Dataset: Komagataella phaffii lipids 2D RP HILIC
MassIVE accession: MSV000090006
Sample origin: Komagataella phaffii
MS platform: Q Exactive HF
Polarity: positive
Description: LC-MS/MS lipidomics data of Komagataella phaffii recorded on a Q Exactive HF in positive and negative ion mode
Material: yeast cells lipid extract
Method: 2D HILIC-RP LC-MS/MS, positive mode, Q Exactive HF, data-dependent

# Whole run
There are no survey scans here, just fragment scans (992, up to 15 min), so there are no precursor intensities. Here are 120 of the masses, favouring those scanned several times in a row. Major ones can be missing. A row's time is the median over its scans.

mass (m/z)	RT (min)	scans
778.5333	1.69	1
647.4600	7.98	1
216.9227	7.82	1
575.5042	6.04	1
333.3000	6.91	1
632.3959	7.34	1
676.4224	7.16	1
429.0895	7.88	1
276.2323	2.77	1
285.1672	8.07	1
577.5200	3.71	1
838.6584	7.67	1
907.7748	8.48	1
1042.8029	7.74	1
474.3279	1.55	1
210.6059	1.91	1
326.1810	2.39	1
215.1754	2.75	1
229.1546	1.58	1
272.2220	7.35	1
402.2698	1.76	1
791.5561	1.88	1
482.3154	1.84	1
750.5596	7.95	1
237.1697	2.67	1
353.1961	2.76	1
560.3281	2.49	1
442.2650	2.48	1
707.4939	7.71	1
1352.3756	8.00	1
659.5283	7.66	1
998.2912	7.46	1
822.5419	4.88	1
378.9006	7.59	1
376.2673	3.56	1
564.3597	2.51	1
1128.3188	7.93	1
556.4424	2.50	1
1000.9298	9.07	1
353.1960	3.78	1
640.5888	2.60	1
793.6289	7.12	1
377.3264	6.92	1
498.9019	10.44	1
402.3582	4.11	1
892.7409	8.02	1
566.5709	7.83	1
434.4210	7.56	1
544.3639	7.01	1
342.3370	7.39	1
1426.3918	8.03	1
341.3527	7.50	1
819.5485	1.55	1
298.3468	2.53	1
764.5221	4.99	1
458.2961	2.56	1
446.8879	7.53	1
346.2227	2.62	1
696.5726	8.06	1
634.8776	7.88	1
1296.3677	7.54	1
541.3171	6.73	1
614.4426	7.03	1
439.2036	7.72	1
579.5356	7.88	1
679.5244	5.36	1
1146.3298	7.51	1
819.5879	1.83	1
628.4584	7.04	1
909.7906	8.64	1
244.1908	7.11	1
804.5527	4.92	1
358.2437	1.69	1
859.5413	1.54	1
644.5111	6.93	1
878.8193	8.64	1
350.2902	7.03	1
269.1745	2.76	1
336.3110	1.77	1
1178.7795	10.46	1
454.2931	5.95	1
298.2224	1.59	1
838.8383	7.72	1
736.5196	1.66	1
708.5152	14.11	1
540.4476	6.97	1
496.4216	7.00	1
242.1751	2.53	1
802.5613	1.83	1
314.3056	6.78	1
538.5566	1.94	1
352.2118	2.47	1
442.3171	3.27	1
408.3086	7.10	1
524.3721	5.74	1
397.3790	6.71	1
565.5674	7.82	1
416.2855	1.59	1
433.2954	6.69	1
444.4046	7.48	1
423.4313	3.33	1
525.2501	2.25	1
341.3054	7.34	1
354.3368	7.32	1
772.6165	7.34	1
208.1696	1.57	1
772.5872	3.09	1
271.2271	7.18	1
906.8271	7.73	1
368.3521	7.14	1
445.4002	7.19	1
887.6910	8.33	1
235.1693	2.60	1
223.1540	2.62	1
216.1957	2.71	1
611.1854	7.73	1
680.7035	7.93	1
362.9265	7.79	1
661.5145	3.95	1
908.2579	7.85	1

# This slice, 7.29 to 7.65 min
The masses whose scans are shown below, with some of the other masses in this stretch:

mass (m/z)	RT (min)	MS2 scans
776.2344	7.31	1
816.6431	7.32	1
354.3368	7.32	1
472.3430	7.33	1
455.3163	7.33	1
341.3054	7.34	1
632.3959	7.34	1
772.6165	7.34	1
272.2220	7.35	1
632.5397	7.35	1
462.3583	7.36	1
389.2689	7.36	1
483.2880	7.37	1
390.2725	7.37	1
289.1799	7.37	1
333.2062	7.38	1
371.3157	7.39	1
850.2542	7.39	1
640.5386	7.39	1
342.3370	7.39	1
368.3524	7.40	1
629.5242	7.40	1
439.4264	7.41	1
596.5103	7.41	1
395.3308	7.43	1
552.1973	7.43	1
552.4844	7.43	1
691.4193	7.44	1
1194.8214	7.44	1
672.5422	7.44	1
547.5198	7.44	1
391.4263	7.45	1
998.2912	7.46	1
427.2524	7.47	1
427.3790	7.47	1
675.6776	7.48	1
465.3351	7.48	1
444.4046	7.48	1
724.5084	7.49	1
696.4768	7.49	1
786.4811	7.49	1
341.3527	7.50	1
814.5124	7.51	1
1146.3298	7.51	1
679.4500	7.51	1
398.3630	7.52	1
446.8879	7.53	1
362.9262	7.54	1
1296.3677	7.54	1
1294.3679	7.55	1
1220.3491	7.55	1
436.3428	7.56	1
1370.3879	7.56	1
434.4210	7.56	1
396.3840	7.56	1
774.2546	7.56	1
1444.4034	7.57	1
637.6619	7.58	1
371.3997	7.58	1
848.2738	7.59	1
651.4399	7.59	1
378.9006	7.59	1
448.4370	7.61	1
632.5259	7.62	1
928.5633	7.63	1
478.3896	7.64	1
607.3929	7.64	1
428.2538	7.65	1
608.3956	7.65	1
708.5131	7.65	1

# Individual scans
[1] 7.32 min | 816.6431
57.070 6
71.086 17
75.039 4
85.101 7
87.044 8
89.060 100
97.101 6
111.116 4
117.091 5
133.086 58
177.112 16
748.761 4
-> Ion C42H90NO13+, likely [M+NH4]+ of C42H86O13; structure open. Likely class: Organooxygen compounds.
Ranked candidates for C42H86O13 [M+NH4]+: CCCCCCCCCCCCCCCCCCOCCOCCOCCOCCOCCOCCOCCOCCOCCOCCOCCOCCO, p=49%; not listed, p=51%
Fragment ions: 57.070 C4H9+; 71.086 C5H11+; 85.101 C6H13+; 87.044 C4H7O2+; 89.060 C4H9O2+; 97.101 C7H13+; 111.116 C8H15+; 117.091 C6H13O2+; 133.086 C6H13O3+; 177.112 C8H17O4+

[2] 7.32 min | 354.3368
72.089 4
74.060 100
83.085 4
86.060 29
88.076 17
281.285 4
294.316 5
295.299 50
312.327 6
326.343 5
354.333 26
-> Ion C22H44NO2+, likely [M+H]+ of C22H43NO2; structure open.
Fragment ions: 74.060 C3H8NO+; 86.060 C4H8NO+; 88.076 C4H10NO+; 281.285 C19H37O+ loss of C3H7NO; 294.316 C20H40N+ loss of C2H4O2; 295.299 C20H39O+ loss of C2H5NO; 312.327 C20H42NO+ loss of C2H2O; 326.343 C21H44NO+ loss of CO; 354.333 C22H44NO2+ precursor

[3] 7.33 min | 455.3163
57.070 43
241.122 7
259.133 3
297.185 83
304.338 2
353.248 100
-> Ion formula probably C29H43O4+.
Fragment ions: 57.070 C4H9+; 241.122 C16H17O2+; 297.185 C20H25O2+; 353.248 C24H33O2+

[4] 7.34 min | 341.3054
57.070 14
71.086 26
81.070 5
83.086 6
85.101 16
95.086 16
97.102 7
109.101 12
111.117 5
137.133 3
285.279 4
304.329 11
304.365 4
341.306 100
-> The ion is C21H41O3+. Likely class: Glycerolipids.
Fragment ions: 57.070 C4H9+; 71.086 C5H11+; 81.070 C6H9+; 83.086 C6H11+; 85.101 C6H13+; 95.086 C7H11+; 97.102 C7H13+; 109.101 C8H13+; 111.117 C8H15+; 137.133 C10H17+; 285.279 C18H37O2+ loss of C3H4O; 341.306 C21H41O3+ precursor

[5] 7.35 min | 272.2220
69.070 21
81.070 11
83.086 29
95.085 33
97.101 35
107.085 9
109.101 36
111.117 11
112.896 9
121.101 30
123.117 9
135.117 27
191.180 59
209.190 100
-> The ion is C15H30NO3+.
Fragment ions: 69.070 C5H9+; 81.070 C6H9+; 83.086 C6H11+; 95.085 C7H11+; 97.101 C7H13+; 107.085 C8H11+; 109.101 C8H13+; 111.117 C8H15+; 121.101 C9H13+; 123.117 C9H15+; 135.117 C10H15+; 191.180 C14H23+; 209.190 C14H25O+ loss of CH5NO2

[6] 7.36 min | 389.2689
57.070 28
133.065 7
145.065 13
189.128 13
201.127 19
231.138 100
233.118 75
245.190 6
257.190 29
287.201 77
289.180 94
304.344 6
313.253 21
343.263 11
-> The ion is C24H37O4+.
Fragment ions: 57.070 C4H9+; 133.065 C9H9O+; 145.065 C10H9O+; 189.128 C13H17O+; 201.127 C14H17O+; 231.138 C15H19O2+; 233.118 C14H17O3+; 245.190 C17H25O+; 257.190 C18H25O+; 287.201 C19H27O2+; 289.180 C18H25O3+; 313.253 C22H33O+ loss of C2H4O3; 343.263 C23H35O2+ loss of CH2O2

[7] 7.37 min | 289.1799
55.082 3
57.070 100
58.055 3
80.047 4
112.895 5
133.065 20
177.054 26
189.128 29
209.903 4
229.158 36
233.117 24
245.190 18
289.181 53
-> The ion is C18H25O3+.
Fragment ions: 57.070 C4H9+; 133.065 C9H9O+; 177.054 C10H9O3+; 189.128 C13H17O+; 229.158 C16H21O+ loss of C2H4O2; 233.117 C14H17O3+ loss of C4H8; 245.190 C17H25O+ loss of CO2; 289.181 C18H25O3+ precursor

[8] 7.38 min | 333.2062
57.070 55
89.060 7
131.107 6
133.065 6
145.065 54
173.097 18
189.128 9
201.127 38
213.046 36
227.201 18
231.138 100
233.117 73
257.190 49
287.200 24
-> The ion is C20H29O4+.
Fragment ions: 57.070 C4H9+; 131.107 C7H15O2+; 133.065 C9H9O+; 145.065 C10H9O+; 173.097 C12H13O+; 189.128 C13H17O+; 201.127 C14H17O+; 231.138 C15H19O2+; 233.117 C14H17O3+; 257.190 C18H25O+ loss of C2H4O3; 287.200 C19H27O2+ loss of CH2O2

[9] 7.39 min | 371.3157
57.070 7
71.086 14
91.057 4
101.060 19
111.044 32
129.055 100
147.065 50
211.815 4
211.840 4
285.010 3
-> [M+H]+ of Di(2-ethylhexyl) adipate (C22H42O4); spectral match. CCCCC(CC)COC(=O)CCCCC(=O)OCC(CC)CCCC. Compound class: Fatty Acyls.
Fragment ions: 57.070 C4H9+ (piece *CCCC); 71.086 C5H11+; 101.060 C5H9O2+; 111.044 C6H7O2+; 129.055 C6H9O3+; 147.065 C6H11O4+

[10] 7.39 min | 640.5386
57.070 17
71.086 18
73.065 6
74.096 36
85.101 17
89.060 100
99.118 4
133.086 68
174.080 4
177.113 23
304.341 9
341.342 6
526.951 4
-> The ion is C34H74NO9+. Likely class: Organooxygen compounds.
Fragment ions: 57.070 C4H9+; 71.086 C5H11+; 73.065 C4H9O+; 85.101 C6H13+; 99.118 C7H15+; 341.342 C22H45O2+

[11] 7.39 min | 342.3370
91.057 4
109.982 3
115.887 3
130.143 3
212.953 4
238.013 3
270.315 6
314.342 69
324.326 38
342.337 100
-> Ion C21H44NO2+, likely [M+H]+ of C21H43NO2; structure open.
Fragment ions: 270.315 C18H40N+ loss of C3H4O2; 314.342 C20H44NO+ loss of CO; 324.326 C21H42NO+ loss of H2O; 342.337 C21H44NO2+ precursor

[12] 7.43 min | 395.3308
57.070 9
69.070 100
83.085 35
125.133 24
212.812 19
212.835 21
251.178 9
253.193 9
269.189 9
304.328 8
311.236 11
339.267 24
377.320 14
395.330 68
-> The ion is C28H43O+.
Fragment ions: 57.070 C4H9+; 69.070 C5H9+; 83.085 C6H11+; 125.133 C9H17+; 251.178 C19H23+; 269.189 C19H25O+; 311.236 C22H31O+ loss of C6H12; 339.267 C24H35O+ loss of C4H8; 377.320 C28H41+ loss of H2O; 395.330 C28H43O+ precursor

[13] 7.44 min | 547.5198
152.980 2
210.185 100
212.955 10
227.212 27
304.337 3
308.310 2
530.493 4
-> The ion is best explained as C35H67N2O2+.
Fragment ions: 210.185 C13H24NO+; 227.212 C13H27N2O+; 530.493 C35H64NO2+ loss of NH3

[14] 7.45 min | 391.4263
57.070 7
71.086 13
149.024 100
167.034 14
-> Small ions: 71.086 C5H11+, 57.070 C4H9+. No formula scored well. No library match.

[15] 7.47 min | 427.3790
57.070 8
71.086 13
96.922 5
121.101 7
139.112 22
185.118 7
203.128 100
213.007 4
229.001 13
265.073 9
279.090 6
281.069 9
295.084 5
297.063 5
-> Ion C26H51O4+, likely [M+H]+ of C26H50O4; structure open.
Ranked candidates for C26H50O4 [M+H]+: Dioctyl sebacate, CCCCCCCCOC(=O)CCCCCCCCC(=O)OCCCCCCCC, p=23%; bis (2ethylhexyl) sebacate, CCCCC(CC)COC(=O)CCCCCCCCC(=O)OCC(CC)CCCC, p=17%; bis(2,2,4-trimethylpentyl) decanedioate, CC(C)CC(C)(C)COC(=O)CCCCCCCCC(=O)OCC(C)(C)CC(C)C, p=6%; bis(6-methylheptyl) decanedioate, CC(C)CCCCCOC(=O)CCCCCCCCC(=O)OCCCCCC(C)C, p=5%; bis(2-propylpentyl) decanedioate, CCCC(CCC)COC(=O)CCCCCCCCC(=O)OCC(CCC)CCC, p=3%; not listed, p=46%
Fragment ions: 57.070 C4H9+; 71.086 C5H11+; 121.101 C9H13+; 139.112 C9H15O+; 185.118 C10H17O3+; 203.128 C10H19O4+

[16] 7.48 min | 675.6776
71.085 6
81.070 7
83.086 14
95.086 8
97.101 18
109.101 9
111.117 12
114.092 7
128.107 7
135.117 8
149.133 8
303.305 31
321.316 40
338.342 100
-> The ion is C44H87N2O2+. Likely class: Fatty Acyls.
Fragment ions: 71.085 C5H11+; 81.070 C6H9+; 83.086 C6H11+; 95.086 C7H11+; 97.101 C7H13+; 109.101 C8H13+; 111.117 C8H15+; 114.092 C6H12NO+; 128.107 C7H14NO+; 135.117 C10H15+; 149.133 C11H17+; 303.305 C22H39+; 321.316 C22H41O+; 338.342 C22H44NO+

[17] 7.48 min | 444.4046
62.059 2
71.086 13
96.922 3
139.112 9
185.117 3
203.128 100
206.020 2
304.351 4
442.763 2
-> Elutes with scan 15, and together they fit one molecule, C26H50O4, as [M+H]+ there and [M+NH4]+ here. So this ion is probably C26H54NO4+.
Ranked candidates for C26H50O4 [M+NH4]+: Dioctyl sebacate, CCCCCCCCOC(=O)CCCCCCCCC(=O)OCCCCCCCC, p=13%; bis(2,2,4-trimethylpentyl) decanedioate, CC(C)CC(C)(C)COC(=O)CCCCCCCCC(=O)OCC(C)(C)CC(C)C, p=7%; bis(6-methylheptyl) decanedioate, CC(C)CCCCCOC(=O)CCCCCCCCC(=O)OCCCCCC(C)C, p=6%; bis (2ethylhexyl) sebacate, CCCCC(CC)COC(=O)CCCCCCCCC(=O)OCC(CC)CCCC, p=6%; bis(2-propylpentyl) decanedioate, CCCC(CCC)COC(=O)CCCCCCCCC(=O)OCC(CCC)CCC, p=3%; not listed, p=65%
Fragment ions: 71.086 C5H11+; 139.112 C9H15O+; 203.128 C10H19O4+

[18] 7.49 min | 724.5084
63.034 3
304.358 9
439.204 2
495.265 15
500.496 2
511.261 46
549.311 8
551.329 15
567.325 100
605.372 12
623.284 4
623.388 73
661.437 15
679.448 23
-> Mass differences fit C2H7N to 679.448. Tentative formulas, best first: C44H71NO5P+ 0.10. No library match.

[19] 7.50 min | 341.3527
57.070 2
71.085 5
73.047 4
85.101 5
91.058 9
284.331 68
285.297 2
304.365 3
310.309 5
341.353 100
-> Tentative formulas, best first: C21H45N2O+ 0.74. If right, neutral C21H44N2O, [M+H]+. Under C21H45N2O+: fragments: 310.309 C20H40NO+, 284.331 C19H42N+, 85.101 C6H13+, 71.085 C5H11+. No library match.

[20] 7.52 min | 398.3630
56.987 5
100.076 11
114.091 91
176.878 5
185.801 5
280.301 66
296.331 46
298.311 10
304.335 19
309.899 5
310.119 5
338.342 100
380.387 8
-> Ion C24H48NO3+, likely [M+H]+ of C24H47NO3; structure open. Likely class: Carboxylic acids and derivatives.
Fragment ions: 100.076 C5H10NO+; 114.091 C6H12NO+; 280.301 C19H38N+; 296.331 C20H42N+; 298.311 C19H40NO+; 338.342 C22H44NO+ loss of C2H4O2

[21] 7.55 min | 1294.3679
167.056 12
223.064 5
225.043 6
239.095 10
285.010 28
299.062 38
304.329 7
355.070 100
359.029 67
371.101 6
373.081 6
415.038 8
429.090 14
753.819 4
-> Reads as siloxane background ion.

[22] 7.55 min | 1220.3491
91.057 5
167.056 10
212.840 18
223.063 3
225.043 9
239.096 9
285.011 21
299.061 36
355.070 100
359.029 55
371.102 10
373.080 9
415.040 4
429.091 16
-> Reads as siloxane background ion.

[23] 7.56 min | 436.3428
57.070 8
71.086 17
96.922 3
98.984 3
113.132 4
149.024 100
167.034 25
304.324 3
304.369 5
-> Ion C26H46NO4+, likely [M+NH4]+ of C26H42O4; structure open. Likely class: Benzene and substituted derivatives.
Ranked candidates for C26H42O4 [M+NH4]+: Dinonyl phthalate, CCCCCCCCCOC(=O)c1ccccc1C(=O)OCCCCCCCCC, p=11%; Octyl decyl phthalate, CCCCCCCCCCOC(=O)c1ccccc1C(=O)OCCCCCCCC, p=5%; 1-O-heptyl 2-O-undecyl benzene-1,2-dicarboxylate, CCCCCCCCCCCOC(=O)c1ccccc1C(=O)OCCCCCCC, p=4%; bis(2-ethylheptyl) benzene-1,2-dicarboxylate, CCCCCC(CC)COC(=O)c1ccccc1C(=O)OCC(CC)CCCCC, p=3%; not listed, p=77%
Fragment ions: 57.070 C4H9+; 71.086 C5H11+; 149.024 C8H5O3+; 167.034 C8H7O4+

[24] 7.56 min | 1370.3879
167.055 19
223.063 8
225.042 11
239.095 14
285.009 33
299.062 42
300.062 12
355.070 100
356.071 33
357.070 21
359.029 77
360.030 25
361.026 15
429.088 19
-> Reads as siloxane background ion.

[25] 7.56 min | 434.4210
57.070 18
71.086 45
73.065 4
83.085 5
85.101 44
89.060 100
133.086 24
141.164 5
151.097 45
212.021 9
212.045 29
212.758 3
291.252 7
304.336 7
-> Ion C25H56NO4+, likely [M+NH4]+ of C25H52O4; structure open.
Ranked candidates for C25H52O4 [M+NH4]+: 2-[2-(2-nonadecoxyethoxy)ethoxy]ethanol, CCCCCCCCCCCCCCCCCCCOCCOCCOCCO, p=19%; CCCCCCCCCCOCCOCCOCCOCCCCCCCCC (in silico), p=12%; not listed, p=69%
Fragment ions: 57.070 C4H9+; 71.086 C5H11+; 73.065 C4H9O+; 83.085 C6H11+; 85.101 C6H13+; 141.164 C10H21+; 151.097 C6H15O4+; 291.252 C16H35O4+

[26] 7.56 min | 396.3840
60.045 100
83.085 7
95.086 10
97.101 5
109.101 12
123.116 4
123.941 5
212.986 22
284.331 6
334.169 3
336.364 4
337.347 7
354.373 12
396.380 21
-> Ion formula probably C25H50NO2+.
Fragment ions: 60.045 C2H6NO+; 83.085 C6H11+; 95.086 C7H11+; 97.101 C7H13+; 109.101 C8H13+; 284.331 C19H42N+; 336.364 C23H46N+ loss of C2H4O2; 337.347 C23H45O+ loss of C2H5NO; 354.373 C23H48NO+ loss of C2H2O; 396.380 C25H50NO2+ precursor

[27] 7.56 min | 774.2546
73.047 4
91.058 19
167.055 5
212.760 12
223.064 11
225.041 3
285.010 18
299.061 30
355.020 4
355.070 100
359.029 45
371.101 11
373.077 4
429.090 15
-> Reads as siloxane background ion.

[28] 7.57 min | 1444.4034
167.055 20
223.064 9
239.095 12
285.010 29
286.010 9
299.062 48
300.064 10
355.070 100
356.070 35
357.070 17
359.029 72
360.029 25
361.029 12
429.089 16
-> Reads as siloxane background ion.

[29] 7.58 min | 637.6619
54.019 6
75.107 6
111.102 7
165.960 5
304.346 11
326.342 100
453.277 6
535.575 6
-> Tentative formulas, best first: C41H85N2O2+ 0.14. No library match.

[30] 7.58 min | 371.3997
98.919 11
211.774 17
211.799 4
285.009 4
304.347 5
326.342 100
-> Ion formula probably C23H51N2O+.
Fragment ions: 326.342 C21H44NO+ loss of C2H7N

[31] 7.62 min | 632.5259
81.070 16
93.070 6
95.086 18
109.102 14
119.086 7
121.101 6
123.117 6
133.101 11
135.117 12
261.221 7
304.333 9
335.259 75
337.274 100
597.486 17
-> [M+NH4]+ of DG 18:2_18:3, C39H66O5 (rule-based lipid annotation). Double-bond positions are not determined.
Fragment ions: 81.070 C6H9+; 93.070 C7H9+; 95.086 C7H11+; 109.102 C8H13+; 119.086 C9H11+; 121.101 C9H13+; 123.117 C9H15+; 133.101 C10H13+; 135.117 C10H15+; 261.221 C18H29O+; 335.259 C21H35O3+; 337.274 C21H37O3+; 597.486 C39H65O4+ loss of H2O + NH3

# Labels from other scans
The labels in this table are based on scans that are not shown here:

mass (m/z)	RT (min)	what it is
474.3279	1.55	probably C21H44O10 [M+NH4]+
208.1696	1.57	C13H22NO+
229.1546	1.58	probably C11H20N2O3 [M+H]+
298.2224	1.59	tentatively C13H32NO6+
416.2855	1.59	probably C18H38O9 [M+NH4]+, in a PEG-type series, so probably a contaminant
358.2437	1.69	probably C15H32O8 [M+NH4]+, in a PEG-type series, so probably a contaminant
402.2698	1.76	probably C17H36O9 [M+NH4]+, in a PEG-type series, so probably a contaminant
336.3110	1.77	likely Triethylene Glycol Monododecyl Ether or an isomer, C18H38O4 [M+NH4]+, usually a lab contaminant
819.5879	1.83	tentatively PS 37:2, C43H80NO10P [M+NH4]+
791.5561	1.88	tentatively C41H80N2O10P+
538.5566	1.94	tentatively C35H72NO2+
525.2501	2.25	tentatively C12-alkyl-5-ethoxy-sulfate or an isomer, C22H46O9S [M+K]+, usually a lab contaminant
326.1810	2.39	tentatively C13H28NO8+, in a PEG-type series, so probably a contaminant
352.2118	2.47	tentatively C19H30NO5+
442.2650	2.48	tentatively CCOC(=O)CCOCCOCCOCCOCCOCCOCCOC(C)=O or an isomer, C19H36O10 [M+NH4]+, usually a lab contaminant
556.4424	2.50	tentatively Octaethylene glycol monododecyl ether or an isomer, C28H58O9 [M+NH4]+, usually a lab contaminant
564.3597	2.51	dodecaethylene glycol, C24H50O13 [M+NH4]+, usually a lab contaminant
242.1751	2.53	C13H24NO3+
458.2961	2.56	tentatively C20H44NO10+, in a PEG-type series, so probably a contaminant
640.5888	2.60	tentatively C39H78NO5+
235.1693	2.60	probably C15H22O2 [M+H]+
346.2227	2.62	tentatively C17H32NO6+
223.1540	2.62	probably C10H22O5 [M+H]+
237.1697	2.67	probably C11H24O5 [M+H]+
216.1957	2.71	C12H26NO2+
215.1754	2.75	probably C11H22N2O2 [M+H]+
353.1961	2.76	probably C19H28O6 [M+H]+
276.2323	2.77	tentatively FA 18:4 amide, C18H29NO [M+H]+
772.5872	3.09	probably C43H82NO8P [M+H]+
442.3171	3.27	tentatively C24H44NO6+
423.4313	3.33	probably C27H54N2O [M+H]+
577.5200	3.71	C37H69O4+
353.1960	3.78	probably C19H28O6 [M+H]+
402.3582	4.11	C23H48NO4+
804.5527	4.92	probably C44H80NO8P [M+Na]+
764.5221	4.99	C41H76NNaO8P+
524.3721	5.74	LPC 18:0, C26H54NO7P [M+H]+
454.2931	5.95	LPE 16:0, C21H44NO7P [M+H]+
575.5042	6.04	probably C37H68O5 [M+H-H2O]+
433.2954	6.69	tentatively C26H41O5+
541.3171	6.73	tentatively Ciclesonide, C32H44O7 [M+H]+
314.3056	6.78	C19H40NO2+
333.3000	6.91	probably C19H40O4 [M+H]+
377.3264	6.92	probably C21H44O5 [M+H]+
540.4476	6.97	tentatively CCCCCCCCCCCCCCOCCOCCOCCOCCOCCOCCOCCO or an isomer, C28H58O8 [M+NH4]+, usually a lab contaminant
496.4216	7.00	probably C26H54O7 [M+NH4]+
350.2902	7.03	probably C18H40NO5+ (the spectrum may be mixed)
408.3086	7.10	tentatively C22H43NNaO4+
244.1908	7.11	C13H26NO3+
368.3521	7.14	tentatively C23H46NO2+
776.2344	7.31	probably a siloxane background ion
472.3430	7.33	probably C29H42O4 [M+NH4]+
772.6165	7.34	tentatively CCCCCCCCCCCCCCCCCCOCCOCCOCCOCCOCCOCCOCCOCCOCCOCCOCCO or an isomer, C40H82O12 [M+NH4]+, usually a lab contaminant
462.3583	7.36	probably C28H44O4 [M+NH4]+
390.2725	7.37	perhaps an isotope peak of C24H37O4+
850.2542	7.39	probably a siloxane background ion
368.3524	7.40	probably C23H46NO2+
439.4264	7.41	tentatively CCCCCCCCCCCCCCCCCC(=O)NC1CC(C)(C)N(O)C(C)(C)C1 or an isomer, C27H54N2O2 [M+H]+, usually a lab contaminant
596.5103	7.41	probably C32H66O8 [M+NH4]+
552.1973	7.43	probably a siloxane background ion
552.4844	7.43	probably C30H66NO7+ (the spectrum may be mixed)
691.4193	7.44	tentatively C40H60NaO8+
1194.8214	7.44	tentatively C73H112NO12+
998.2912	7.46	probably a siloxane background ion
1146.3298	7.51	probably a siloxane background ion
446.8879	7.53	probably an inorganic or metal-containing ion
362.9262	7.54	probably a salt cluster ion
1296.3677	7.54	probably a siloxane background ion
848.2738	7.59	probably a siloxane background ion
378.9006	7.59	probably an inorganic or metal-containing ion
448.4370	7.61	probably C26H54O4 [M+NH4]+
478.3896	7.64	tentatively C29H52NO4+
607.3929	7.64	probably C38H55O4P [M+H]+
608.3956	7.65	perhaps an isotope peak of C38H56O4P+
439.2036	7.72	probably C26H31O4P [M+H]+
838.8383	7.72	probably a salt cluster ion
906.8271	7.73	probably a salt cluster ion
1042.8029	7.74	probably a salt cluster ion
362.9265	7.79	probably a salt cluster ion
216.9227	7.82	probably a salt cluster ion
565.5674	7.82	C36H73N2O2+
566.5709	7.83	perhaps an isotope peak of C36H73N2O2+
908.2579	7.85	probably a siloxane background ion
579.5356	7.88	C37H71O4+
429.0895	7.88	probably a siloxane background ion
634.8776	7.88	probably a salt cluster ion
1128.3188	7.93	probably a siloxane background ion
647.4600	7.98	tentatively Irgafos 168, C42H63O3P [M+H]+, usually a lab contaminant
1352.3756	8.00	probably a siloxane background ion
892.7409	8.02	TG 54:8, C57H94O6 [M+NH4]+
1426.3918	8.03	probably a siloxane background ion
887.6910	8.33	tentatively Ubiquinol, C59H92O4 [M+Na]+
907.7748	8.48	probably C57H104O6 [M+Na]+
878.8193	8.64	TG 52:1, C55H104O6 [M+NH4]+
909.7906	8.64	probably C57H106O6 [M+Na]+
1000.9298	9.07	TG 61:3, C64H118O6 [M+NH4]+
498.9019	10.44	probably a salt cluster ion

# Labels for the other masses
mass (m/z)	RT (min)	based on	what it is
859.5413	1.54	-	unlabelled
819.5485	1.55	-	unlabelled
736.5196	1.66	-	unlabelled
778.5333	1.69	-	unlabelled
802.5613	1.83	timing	probably [M+H]+ of the molecule that gives 819.5879 (tentatively PS 37:2)
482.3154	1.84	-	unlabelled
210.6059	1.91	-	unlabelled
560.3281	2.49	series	likely a PEG-type polymer or detergent, in a series 44.026 Da apart in neutral mass
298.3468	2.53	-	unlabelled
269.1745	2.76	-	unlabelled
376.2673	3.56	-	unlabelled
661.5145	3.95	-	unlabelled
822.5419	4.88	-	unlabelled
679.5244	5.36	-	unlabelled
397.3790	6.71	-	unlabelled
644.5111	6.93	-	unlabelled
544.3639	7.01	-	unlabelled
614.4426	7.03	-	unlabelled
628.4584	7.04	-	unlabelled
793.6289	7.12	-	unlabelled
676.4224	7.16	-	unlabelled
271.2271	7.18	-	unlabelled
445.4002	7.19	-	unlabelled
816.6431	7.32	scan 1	probably C42H86O13 [M+NH4]+
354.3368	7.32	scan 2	probably C22H43NO2 [M+H]+
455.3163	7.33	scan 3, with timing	probably [M+H]+ of the molecule that gives 472.3430 (C29H42O4)
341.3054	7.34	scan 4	C21H41O3+
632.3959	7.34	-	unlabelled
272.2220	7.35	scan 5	C15H30NO3+
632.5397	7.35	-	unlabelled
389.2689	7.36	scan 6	C24H37O4+
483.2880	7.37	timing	probably [M+K]+ of the molecule that gives 462.3583 (C28H44O4)
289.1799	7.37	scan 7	C18H25O3+
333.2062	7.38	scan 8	C20H29O4+
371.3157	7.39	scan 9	putatively Di(2-ethylhexyl) adipate, C22H42O4 [M+H]+, usually a lab contaminant
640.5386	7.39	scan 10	C34H74NO9+
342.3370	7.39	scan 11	probably C21H43NO2 [M+H]+
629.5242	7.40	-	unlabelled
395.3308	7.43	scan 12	C28H43O+
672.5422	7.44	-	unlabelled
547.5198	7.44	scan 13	C35H67N2O2+
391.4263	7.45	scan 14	unlabelled
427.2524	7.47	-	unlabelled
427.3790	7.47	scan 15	probably C26H50O4 [M+H]+
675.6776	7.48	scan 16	C44H87N2O2+
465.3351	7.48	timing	probably [M+K]+ of the molecule that gives 427.3790 (C26H50O4)
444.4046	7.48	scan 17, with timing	probably [M+NH4]+ of the molecule that gives 427.3790 (C26H50O4)
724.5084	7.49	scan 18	unlabelled
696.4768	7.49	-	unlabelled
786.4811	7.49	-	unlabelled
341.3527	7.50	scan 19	unlabelled
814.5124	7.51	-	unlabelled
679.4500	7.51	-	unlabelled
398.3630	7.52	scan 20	probably C24H47NO3 [M+H]+
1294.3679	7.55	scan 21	probably a siloxane background ion
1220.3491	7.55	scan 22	probably a siloxane background ion
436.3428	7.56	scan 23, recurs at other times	probably C26H42O4 [M+NH4]+ (perhaps background, or a peak's tail)
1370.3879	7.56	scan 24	probably a siloxane background ion
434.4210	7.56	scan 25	probably C25H52O4 [M+NH4]+
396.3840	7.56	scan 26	tentatively C25H50NO2+
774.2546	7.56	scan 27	probably a siloxane background ion
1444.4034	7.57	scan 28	probably a siloxane background ion
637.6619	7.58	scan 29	unlabelled
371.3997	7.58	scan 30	tentatively C23H51N2O+
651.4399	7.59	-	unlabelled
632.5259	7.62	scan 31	DG 18:2_18:3, C39H66O5 [M+NH4]+
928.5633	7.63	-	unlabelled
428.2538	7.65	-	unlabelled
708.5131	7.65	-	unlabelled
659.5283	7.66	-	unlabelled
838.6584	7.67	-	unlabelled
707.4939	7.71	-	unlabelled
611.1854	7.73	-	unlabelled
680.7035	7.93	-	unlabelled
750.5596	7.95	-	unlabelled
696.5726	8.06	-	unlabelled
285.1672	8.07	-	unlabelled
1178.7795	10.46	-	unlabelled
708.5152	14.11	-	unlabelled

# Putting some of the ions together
- At 1.83 min, 2 masses probably come from one molecule, tentatively PS 37:2 (C43H80NO10P): 819.5879 [M+NH4]+ and 802.5613 [M+H]+.
- At 7.33 min, 2 masses probably come from one molecule, C29H42O4: 472.3430 [M+NH4]+ and 455.3163 [M+H]+.
- At 7.36 min, 2 masses probably come from one molecule, C28H44O4: 462.3583 [M+NH4]+ and 483.2880 [M+K]+.
- At 7.47 min, 3 masses probably come from one molecule, C26H50O4: 427.3790 [M+H]+, 444.4046 [M+NH4]+ and 465.3351 [M+K]+.